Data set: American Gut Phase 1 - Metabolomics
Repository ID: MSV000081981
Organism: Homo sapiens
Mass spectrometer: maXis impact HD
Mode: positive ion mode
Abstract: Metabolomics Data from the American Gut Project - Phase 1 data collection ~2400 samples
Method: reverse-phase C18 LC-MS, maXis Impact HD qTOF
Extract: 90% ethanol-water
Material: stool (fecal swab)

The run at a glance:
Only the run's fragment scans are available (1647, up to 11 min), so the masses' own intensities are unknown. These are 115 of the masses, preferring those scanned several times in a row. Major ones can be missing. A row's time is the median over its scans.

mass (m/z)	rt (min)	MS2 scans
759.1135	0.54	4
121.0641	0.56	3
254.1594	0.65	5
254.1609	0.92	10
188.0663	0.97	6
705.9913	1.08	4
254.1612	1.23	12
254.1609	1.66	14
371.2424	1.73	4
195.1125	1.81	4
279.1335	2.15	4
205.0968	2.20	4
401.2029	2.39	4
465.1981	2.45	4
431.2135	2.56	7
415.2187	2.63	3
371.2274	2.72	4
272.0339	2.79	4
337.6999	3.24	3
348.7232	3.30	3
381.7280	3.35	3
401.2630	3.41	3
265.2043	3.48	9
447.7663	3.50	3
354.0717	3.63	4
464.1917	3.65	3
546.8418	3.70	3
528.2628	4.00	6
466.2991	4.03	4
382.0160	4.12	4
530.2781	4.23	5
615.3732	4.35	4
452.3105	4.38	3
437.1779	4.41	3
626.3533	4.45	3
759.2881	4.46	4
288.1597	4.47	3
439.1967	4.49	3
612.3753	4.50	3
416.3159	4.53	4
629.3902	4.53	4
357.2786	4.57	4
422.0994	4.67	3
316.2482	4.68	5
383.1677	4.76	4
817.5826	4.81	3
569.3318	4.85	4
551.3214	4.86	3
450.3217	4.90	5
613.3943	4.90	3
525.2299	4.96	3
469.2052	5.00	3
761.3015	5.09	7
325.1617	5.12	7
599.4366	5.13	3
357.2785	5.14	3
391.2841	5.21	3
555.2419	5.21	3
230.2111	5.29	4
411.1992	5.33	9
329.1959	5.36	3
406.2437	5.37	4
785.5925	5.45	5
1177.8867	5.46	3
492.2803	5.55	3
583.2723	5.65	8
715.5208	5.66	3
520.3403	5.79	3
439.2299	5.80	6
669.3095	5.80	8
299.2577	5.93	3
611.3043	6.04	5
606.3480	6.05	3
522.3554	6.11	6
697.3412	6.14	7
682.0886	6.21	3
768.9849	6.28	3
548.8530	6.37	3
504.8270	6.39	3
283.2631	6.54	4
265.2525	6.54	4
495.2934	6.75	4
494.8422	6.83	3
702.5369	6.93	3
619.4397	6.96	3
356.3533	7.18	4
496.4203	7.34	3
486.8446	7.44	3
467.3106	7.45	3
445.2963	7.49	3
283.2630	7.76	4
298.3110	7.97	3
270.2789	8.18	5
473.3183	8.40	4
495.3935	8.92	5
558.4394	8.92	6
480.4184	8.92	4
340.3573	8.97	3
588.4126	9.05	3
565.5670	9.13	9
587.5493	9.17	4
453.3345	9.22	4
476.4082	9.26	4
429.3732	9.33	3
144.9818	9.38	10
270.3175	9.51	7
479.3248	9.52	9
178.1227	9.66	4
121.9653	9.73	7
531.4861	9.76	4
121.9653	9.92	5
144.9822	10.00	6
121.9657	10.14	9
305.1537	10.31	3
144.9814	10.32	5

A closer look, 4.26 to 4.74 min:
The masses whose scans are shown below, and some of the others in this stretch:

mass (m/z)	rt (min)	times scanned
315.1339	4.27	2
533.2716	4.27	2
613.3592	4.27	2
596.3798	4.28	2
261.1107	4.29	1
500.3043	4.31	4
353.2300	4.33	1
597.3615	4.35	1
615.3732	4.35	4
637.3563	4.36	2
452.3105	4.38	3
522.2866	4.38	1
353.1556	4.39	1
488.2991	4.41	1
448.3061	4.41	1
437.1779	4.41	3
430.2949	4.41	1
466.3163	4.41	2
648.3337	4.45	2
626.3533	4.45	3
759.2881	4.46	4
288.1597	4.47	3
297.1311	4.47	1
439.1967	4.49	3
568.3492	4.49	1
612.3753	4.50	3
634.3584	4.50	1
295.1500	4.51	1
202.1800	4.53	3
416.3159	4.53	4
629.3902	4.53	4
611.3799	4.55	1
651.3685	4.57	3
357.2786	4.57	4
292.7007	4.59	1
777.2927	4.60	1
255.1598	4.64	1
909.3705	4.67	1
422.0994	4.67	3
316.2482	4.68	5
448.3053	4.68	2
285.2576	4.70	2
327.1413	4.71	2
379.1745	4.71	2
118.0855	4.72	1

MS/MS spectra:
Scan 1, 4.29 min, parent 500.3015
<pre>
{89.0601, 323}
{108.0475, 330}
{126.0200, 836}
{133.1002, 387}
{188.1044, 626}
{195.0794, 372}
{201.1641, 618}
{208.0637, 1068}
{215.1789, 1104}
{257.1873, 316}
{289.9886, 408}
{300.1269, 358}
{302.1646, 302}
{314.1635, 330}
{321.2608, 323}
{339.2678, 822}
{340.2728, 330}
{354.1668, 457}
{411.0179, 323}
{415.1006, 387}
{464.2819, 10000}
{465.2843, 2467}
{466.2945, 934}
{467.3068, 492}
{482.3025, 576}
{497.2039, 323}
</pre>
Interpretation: Likely formula C26H45NO6S ([M+H]+, ion C26H46NO6S+). (p = 0.76). Likely class: Steroids and steroid derivatives.
Fragment ions:
  m/z 208.0637 C7H14NO4S+
  m/z 215.1789 C16H23+
  m/z 339.2678 C24H35O+
  m/z 464.2819 C26H42NO4S+ (loss of 2 H2O)
Candidates for C26H45NO6S [M+H]+, with the chance of each:
  Taurodeoxycholic acid, CC(CCC(=O)NCCS(=O)(=O)O)C1CCC2C3CCC4CC(O)CCC4(C)C3CC(O)C12C, p=0.26
  CC(CCC(=O)NCCS(=O)(=O)O)C1CCC2C1C(C)CC1C2C(O)CC2CC(O)CCC21C, p=0.03
  none of these, p=0.71

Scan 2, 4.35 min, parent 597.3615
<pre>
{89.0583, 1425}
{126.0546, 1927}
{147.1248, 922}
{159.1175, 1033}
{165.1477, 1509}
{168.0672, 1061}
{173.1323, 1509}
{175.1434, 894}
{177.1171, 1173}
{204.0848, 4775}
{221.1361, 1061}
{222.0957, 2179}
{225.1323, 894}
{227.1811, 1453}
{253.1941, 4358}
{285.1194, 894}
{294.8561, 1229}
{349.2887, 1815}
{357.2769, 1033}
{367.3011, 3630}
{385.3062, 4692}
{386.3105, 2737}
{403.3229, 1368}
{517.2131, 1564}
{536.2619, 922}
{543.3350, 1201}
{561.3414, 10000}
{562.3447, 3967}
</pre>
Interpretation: Tentative composition C32H53O10+. Another ion of the same compound would help confirm this.

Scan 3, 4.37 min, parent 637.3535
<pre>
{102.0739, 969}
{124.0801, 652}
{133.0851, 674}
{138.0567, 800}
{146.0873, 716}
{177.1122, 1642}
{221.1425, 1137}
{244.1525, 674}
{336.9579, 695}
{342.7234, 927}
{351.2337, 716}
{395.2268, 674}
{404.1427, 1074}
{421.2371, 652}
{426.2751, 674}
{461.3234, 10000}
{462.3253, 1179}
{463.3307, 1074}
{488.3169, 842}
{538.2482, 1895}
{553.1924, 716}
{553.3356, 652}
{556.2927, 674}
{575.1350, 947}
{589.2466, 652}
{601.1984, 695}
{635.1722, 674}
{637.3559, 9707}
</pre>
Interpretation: Likely formula C32H54O11 ([M+Na]+, ion C32H54NaO11+). A better scan would help confirm this. (p = 0.73).
Fragment ions:
  m/z 133.0851 C6H13O3+
  m/z 177.1122 C8H17O4+
  m/z 395.2268 C18H35O9+
  m/z 553.3356 C30H49O9+ (loss of C2H5NaO2)
  m/z 637.3559 C32H54NaO11+ (precursor)

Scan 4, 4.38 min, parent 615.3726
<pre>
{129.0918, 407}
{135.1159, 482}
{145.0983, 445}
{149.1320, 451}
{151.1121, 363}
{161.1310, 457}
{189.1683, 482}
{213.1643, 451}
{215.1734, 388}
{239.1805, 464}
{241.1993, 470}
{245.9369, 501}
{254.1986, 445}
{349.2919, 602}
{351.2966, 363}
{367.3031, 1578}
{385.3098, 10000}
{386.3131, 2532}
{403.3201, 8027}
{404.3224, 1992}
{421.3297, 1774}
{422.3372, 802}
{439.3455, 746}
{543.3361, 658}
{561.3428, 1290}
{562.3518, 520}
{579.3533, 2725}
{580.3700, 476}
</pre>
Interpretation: Appears at about the same time as scan 3, and the two masses fit one molecule, C32H54O11, as [M+Na]+ there and [M+H]+ here. So this ion is probably C32H55O11+.
Fragment ions:
  m/z 135.1159 C10H15+
  m/z 149.1320 C11H17+
  m/z 161.1310 C12H17+
  m/z 385.3098 C26H41O2+
  m/z 403.3201 C26H43O3+
  m/z 421.3297 C26H45O4+

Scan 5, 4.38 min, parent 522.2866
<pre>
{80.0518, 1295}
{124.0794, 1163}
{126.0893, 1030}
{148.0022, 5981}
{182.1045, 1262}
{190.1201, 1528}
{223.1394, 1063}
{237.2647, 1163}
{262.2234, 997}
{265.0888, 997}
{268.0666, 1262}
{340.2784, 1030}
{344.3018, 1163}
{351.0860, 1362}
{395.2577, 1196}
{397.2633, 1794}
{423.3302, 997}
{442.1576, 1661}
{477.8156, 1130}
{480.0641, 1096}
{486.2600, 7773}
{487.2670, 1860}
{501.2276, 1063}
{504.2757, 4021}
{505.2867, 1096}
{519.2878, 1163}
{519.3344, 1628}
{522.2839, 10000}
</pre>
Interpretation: Comes out with scan 1, and the two masses fit one molecule, C26H45NO6S, as [M+H]+ there and [M+Na]+ here. So this ion is probably C26H45NNaO6S+.

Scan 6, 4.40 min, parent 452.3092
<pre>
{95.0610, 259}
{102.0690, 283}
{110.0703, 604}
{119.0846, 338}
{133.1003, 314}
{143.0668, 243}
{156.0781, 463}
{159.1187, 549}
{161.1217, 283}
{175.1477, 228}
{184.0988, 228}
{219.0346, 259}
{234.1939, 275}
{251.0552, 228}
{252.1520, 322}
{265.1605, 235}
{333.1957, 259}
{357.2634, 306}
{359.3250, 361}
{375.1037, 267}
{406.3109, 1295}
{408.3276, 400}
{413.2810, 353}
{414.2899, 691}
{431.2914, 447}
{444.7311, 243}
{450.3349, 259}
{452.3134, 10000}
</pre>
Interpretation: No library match. Formula: undetermined. Small ions: 133.1003 C10H13+, 119.0846 C9H11+, 110.0703 C5H8N3+. Possible markers: 110.0703 (histidine immonium).

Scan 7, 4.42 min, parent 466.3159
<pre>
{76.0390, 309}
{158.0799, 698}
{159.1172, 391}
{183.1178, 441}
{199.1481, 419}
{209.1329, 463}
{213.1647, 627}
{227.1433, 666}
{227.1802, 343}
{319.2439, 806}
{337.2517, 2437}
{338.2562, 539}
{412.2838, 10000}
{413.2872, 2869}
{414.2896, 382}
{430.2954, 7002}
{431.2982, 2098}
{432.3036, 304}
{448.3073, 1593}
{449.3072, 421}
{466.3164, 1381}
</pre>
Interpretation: Neutral formula C26H43NO6 ([M+H]+); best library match glycocholic acid, SMILES N(CC(=O)O)C(=O)CCC(C)C1CCC2C3C(O)CC4CC(O)CCC4(C)C3CC(O)C12C. (Lipids and lipid-like molecules / Steroids and steroid derivatives).
Fragment ions:
  m/z 158.0799 C7H12NO3+
  m/z 199.1481 C15H19+
  m/z 337.2517 C24H33O+
  m/z 412.2838 C26H38NO3+ (loss of 3 H2O)
  m/z 466.3164 C26H44NO6+ (precursor)

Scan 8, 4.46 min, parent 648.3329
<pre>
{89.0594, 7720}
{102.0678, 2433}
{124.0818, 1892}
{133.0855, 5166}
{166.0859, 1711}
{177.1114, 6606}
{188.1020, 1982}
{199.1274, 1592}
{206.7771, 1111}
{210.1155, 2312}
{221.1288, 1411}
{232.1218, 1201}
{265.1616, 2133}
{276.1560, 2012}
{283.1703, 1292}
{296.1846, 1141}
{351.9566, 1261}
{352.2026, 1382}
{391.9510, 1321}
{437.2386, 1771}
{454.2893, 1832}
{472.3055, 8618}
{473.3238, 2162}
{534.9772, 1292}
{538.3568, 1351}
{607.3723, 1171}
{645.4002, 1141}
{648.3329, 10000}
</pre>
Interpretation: Tentative composition C32H51NNaO11+. Another ion of the same compound would help confirm this. (p = 0.75).
Fragment ions:
  m/z 89.0594 C4H9O2+
  m/z 133.0855 C6H13O3+
  m/z 166.0859 C9H12NO2+
  m/z 177.1114 C8H17O4+
  m/z 276.1560 C14H23NNaO3+
  m/z 296.1846 C16H26NO4+
  m/z 454.2893 C26H41NNaO4+
  m/z 472.3055 C28H42NO5+
  m/z 648.3329 C32H51NNaO11+ (precursor)

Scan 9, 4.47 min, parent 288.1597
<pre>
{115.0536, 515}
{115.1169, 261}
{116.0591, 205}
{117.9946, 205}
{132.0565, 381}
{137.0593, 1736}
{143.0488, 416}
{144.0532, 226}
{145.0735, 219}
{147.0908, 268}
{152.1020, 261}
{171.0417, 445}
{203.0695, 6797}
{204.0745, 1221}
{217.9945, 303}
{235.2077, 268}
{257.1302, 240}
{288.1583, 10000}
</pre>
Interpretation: Tentative composition C17H22NO3+. A better scan would help confirm this. (p = 0.90).
Fragment ions:
  m/z 115.0536 C9H7+
  m/z 137.0593 C8H9O2+
  m/z 143.0488 C10H7O+
  m/z 203.0695 C12H11O3+ (loss of C5H11N)
  m/z 288.1583 C17H22NO3+ (precursor)

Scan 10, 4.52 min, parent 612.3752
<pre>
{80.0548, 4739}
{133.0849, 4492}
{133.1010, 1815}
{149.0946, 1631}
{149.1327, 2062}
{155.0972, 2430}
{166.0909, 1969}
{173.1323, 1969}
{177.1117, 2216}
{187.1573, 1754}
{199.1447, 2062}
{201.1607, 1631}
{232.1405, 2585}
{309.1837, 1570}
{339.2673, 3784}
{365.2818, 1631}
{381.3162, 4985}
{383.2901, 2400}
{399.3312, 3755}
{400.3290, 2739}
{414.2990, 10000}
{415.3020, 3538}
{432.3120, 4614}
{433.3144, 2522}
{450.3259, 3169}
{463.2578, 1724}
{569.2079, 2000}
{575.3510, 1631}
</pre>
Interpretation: Tentative composition C32H54NO10+. A better scan would help confirm this.

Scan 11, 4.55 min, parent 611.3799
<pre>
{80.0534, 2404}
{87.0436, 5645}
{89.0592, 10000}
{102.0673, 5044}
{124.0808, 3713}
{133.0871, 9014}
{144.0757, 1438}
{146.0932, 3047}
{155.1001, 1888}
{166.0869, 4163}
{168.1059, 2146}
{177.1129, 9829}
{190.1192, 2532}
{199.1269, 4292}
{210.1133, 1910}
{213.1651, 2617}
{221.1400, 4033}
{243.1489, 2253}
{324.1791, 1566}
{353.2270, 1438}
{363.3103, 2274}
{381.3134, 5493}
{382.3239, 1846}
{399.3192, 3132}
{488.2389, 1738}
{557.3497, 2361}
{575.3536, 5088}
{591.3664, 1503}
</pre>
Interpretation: Tentative composition C33H55O10+. Another ion of the same compound would help confirm this.

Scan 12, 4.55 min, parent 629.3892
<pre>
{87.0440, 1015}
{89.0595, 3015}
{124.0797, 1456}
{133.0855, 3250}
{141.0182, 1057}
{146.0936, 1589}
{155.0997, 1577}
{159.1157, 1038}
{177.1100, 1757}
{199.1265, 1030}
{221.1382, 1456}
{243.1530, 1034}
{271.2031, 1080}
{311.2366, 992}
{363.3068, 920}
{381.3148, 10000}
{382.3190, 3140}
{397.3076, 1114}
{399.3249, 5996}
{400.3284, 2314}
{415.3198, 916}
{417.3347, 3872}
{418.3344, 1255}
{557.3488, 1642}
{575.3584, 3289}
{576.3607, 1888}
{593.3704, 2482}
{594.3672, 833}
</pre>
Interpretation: Likely formula C33H56O11 ([M+H]+, ion C33H57O11+).

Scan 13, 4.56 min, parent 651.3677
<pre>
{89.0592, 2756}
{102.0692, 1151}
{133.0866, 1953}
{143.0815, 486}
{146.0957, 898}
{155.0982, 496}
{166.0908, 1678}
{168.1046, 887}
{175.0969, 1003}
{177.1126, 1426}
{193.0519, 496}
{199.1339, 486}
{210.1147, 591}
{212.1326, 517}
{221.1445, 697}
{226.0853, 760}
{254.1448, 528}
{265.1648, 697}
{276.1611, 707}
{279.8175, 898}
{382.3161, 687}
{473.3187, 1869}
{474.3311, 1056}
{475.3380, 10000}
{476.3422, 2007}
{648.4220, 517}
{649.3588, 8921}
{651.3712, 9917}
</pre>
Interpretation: Tentative composition C33H56NaO11+. Another ion of the same compound would help confirm this.

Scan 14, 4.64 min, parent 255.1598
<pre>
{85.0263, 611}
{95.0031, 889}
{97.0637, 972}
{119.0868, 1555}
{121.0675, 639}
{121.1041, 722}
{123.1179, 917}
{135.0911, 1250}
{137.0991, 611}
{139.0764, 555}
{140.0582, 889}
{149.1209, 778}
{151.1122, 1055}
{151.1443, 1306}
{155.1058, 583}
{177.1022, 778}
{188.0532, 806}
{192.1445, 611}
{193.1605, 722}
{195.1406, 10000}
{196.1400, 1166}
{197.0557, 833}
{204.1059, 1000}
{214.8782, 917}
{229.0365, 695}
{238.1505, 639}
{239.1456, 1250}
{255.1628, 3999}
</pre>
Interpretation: Ion formula C14H23O4+; adduct and structure open. A better scan would help confirm this. Some main peaks are unassigned, so the spectrum may be mixed.

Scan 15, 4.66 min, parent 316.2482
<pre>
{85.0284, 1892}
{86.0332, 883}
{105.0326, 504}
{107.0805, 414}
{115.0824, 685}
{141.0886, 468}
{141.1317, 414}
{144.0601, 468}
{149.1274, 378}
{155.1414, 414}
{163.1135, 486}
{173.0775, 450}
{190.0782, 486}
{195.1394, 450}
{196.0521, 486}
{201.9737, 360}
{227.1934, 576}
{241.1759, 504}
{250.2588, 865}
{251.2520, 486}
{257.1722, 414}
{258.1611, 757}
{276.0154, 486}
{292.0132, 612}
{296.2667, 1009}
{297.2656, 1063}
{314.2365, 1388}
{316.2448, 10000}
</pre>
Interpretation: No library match. Formula: undetermined. Small ions: 107.0805 C3H11N2O2+, 85.0284 C4H5O2+.

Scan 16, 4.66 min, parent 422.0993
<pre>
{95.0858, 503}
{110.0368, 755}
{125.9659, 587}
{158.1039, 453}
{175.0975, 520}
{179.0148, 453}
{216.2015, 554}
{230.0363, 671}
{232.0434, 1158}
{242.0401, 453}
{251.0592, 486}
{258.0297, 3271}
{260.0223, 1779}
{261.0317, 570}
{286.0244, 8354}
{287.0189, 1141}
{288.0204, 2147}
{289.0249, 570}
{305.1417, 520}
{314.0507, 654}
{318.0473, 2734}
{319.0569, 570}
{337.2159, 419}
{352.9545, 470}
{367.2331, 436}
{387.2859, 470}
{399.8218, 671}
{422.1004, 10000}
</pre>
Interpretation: [M+H]+ of C20H20ClNO7: O-Des[2-aminoethyl]-O-carboxymethyl dehydroamlodipine, CCOC(=O)c1c(COCC(=O)O)nc(C)c(C(=O)OC)c1-c1ccccc1Cl. (p = 0.98).
Fragment ions:
  m/z 95.0858 C7H11+
  m/z 110.0368 C3H9ClNO+
  m/z 230.0363 C13H9ClNO+
  m/z 232.0434 C8H10NO7+
  m/z 258.0297 C14H9ClNO2+
  m/z 260.0223 C14H9ClO3+•
  m/z 286.0244 C15H9ClNO3+
  m/z 287.0189 C11H10ClNO6+•
  m/z 319.0569 C13H16ClO7+
  m/z 422.1004 C20H21ClNO7+ (precursor)
Candidates for C20H20ClNO7 [M+H]+, with the chance of each:
  O-Des[2-aminoethyl]-O-carboxymethyl dehydroamlodipine, CCOC(=O)c1c(COCC(=O)O)nc(C)c(C(=O)OC)c1-c1ccccc1Cl, p=0.98
  none of these, p=0.02

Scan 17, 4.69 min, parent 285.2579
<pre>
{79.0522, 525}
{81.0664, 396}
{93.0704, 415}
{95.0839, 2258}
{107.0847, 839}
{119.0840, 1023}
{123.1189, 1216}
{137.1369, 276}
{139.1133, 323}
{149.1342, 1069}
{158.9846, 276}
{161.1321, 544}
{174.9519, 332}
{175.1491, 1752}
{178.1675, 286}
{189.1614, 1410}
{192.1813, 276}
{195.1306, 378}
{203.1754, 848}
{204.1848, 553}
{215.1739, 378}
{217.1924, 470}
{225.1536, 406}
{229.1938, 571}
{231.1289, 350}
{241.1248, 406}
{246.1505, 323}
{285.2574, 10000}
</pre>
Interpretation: Tentative composition C21H33+.

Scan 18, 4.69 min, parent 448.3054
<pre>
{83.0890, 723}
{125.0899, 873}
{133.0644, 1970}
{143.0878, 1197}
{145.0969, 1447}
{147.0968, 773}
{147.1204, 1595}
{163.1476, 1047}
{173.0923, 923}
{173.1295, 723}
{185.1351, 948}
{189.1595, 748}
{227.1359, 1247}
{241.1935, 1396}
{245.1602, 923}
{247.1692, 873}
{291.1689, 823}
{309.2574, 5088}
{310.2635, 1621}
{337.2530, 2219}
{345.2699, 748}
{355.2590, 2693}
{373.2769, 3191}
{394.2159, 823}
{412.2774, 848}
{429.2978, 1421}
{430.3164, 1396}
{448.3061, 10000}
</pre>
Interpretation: Tentative composition C26H42NO5+.

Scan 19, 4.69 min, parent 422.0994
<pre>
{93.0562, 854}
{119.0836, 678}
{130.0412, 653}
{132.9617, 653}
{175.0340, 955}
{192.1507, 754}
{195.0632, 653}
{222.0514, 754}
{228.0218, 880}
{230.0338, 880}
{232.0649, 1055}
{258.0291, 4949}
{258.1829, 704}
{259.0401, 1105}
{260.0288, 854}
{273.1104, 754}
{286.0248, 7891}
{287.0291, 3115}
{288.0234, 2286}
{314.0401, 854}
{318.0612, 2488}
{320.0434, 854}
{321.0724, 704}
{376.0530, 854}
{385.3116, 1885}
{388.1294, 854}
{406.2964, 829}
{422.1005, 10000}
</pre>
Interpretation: [M+H]+ of C20H20ClNO7, probably O-Des[2-aminoethyl]-O-carboxymethyl dehydroamlodipine, CCOC(=O)c1c(COCC(=O)O)nc(C)c(C(=O)OC)c1-c1ccccc1Cl. (p = 0.85). Likely class: Benzene and substituted derivatives.
Fragment ions:
  m/z 93.0562 C6H7N+•
  m/z 130.0412 C6H9ClN+
  m/z 222.0514 C8H13ClNO4+
  m/z 230.0338 C10H11ClO4+•
  m/z 232.0649 C14H13ClO+•
  m/z 273.1104 C16H17O4+
  m/z 286.0248 C15H9ClNO3+
  m/z 314.0401 C13H13ClNO6+
  m/z 320.0434 C16H13ClO5+•
  m/z 422.1005 C20H21ClNO7+ (precursor)
Candidates for C20H20ClNO7 [M+H]+, with the chance of each:
  O-Des[2-aminoethyl]-O-carboxymethyl dehydroamlodipine, CCOC(=O)c1c(COCC(=O)O)nc(C)c(C(=O)OC)c1-c1ccccc1Cl, p=0.85
  none of these, p=0.15

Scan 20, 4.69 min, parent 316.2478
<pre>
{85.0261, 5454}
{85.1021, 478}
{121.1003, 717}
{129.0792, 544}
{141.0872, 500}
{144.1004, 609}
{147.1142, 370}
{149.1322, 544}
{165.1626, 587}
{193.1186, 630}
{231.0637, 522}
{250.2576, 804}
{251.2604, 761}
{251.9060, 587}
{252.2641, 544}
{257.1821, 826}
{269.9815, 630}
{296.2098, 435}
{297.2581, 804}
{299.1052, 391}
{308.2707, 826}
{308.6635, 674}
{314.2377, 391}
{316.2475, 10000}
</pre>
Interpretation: Ion formula C17H34NO4+; adduct and structure open.

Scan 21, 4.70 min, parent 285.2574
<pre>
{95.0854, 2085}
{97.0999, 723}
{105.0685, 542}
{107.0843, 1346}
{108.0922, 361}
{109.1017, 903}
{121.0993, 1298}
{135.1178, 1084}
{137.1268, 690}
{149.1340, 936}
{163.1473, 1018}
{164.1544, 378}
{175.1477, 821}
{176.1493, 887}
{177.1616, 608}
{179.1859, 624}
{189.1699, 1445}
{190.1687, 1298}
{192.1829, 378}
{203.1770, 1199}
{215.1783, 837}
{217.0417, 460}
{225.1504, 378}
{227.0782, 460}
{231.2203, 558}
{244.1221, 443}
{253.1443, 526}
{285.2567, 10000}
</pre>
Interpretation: Ion formula C21H33+; adduct and structure open.

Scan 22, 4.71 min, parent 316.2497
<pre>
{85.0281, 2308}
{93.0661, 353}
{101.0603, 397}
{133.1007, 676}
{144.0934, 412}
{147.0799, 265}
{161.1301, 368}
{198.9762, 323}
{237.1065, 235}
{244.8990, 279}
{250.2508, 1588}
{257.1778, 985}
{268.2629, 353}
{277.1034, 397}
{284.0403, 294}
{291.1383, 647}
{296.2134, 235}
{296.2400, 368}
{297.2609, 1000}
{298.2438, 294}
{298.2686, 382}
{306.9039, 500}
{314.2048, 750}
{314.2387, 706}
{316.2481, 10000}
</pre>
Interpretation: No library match. Formula: undetermined. Small ions: 85.0281 C4H5O2+.

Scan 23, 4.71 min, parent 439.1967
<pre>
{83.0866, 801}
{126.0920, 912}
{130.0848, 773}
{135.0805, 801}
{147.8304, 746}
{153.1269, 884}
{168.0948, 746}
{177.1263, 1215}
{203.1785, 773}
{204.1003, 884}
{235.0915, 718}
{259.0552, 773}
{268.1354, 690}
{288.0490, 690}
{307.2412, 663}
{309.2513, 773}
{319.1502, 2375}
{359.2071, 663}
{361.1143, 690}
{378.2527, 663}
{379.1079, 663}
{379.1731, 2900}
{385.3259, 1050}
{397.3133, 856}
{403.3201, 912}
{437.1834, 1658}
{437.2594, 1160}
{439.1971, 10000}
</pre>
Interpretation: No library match. Formula: undetermined. Small ions: 153.1269 C10H17O+, 135.0805 C9H11O+.

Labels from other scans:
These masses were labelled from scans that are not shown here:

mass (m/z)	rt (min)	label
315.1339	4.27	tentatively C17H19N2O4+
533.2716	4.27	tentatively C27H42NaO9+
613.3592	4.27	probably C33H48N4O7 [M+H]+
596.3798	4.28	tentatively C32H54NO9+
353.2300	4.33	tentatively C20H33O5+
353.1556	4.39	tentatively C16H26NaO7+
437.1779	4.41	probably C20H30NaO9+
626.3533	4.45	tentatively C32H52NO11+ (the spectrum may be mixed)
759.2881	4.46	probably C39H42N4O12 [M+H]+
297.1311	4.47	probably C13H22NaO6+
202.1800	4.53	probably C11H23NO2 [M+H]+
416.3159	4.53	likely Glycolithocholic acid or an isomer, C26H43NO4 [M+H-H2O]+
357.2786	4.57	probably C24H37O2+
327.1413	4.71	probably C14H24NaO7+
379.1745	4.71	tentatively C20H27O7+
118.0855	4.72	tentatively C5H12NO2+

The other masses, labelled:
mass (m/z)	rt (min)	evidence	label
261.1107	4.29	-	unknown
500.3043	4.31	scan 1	probably C26H45NO6S [M+H]+
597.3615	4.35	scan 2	tentatively C32H53O10+
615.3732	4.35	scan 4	probably C32H54O11 [M+H]+
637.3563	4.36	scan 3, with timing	probably [M+Na]+ of the molecule that gives 615.3732 (C32H54O11)
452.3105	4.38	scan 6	unknown
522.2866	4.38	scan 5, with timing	probably [M+Na]+ of the molecule that gives 500.3043 (C26H45NO6S)
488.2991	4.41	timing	probably [M+Na]+ of the molecule that gives 466.3163 (putatively glycocholic acid)
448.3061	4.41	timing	probably [M+H-H2O]+ of the molecule that gives 466.3163 (putatively glycocholic acid)
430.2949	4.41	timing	probably [M+H-2H2O]+ of the molecule that gives 466.3163 (putatively glycocholic acid)
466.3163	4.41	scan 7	putatively glycocholic acid, C26H43NO6 [M+H]+
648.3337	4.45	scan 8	tentatively C32H51NNaO11+
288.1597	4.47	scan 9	tentatively C17H22NO3+
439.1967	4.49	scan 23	unknown
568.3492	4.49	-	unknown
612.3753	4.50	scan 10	tentatively C32H54NO10+
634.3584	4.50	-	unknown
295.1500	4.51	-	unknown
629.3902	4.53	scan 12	probably C33H56O11 [M+H]+
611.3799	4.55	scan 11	tentatively C33H55O10+
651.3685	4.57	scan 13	tentatively C33H56NaO11+
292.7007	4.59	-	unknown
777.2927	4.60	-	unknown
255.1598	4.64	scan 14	probably C14H23O4+ (the spectrum may be mixed)
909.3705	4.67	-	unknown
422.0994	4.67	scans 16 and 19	O-Des[2-aminoethyl]-O-carboxymethyl dehydroamlodipine, C20H20ClNO7 [M+H]+
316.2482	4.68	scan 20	probably C17H34NO4+
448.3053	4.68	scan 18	tentatively C26H42NO5+
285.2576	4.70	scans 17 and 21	tentatively C21H33+

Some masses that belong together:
- At 4.31 min, 2 masses probably come from one molecule, C26H45NO6S: 500.3043 [M+H]+ and 522.2866 [M+Na]+.
- At 4.35 min, 2 masses probably come from one molecule, C32H54O11: 615.3732 [M+H]+ and 637.3563 [M+Na]+.
- At 4.41 min, 4 masses probably come from one molecule, putatively glycocholic acid (C26H43NO6): 466.3163 [M+H]+, 488.2991 [M+Na]+, 448.3061 [M+H-H2O]+ and 430.2949 [M+H-2H2O]+.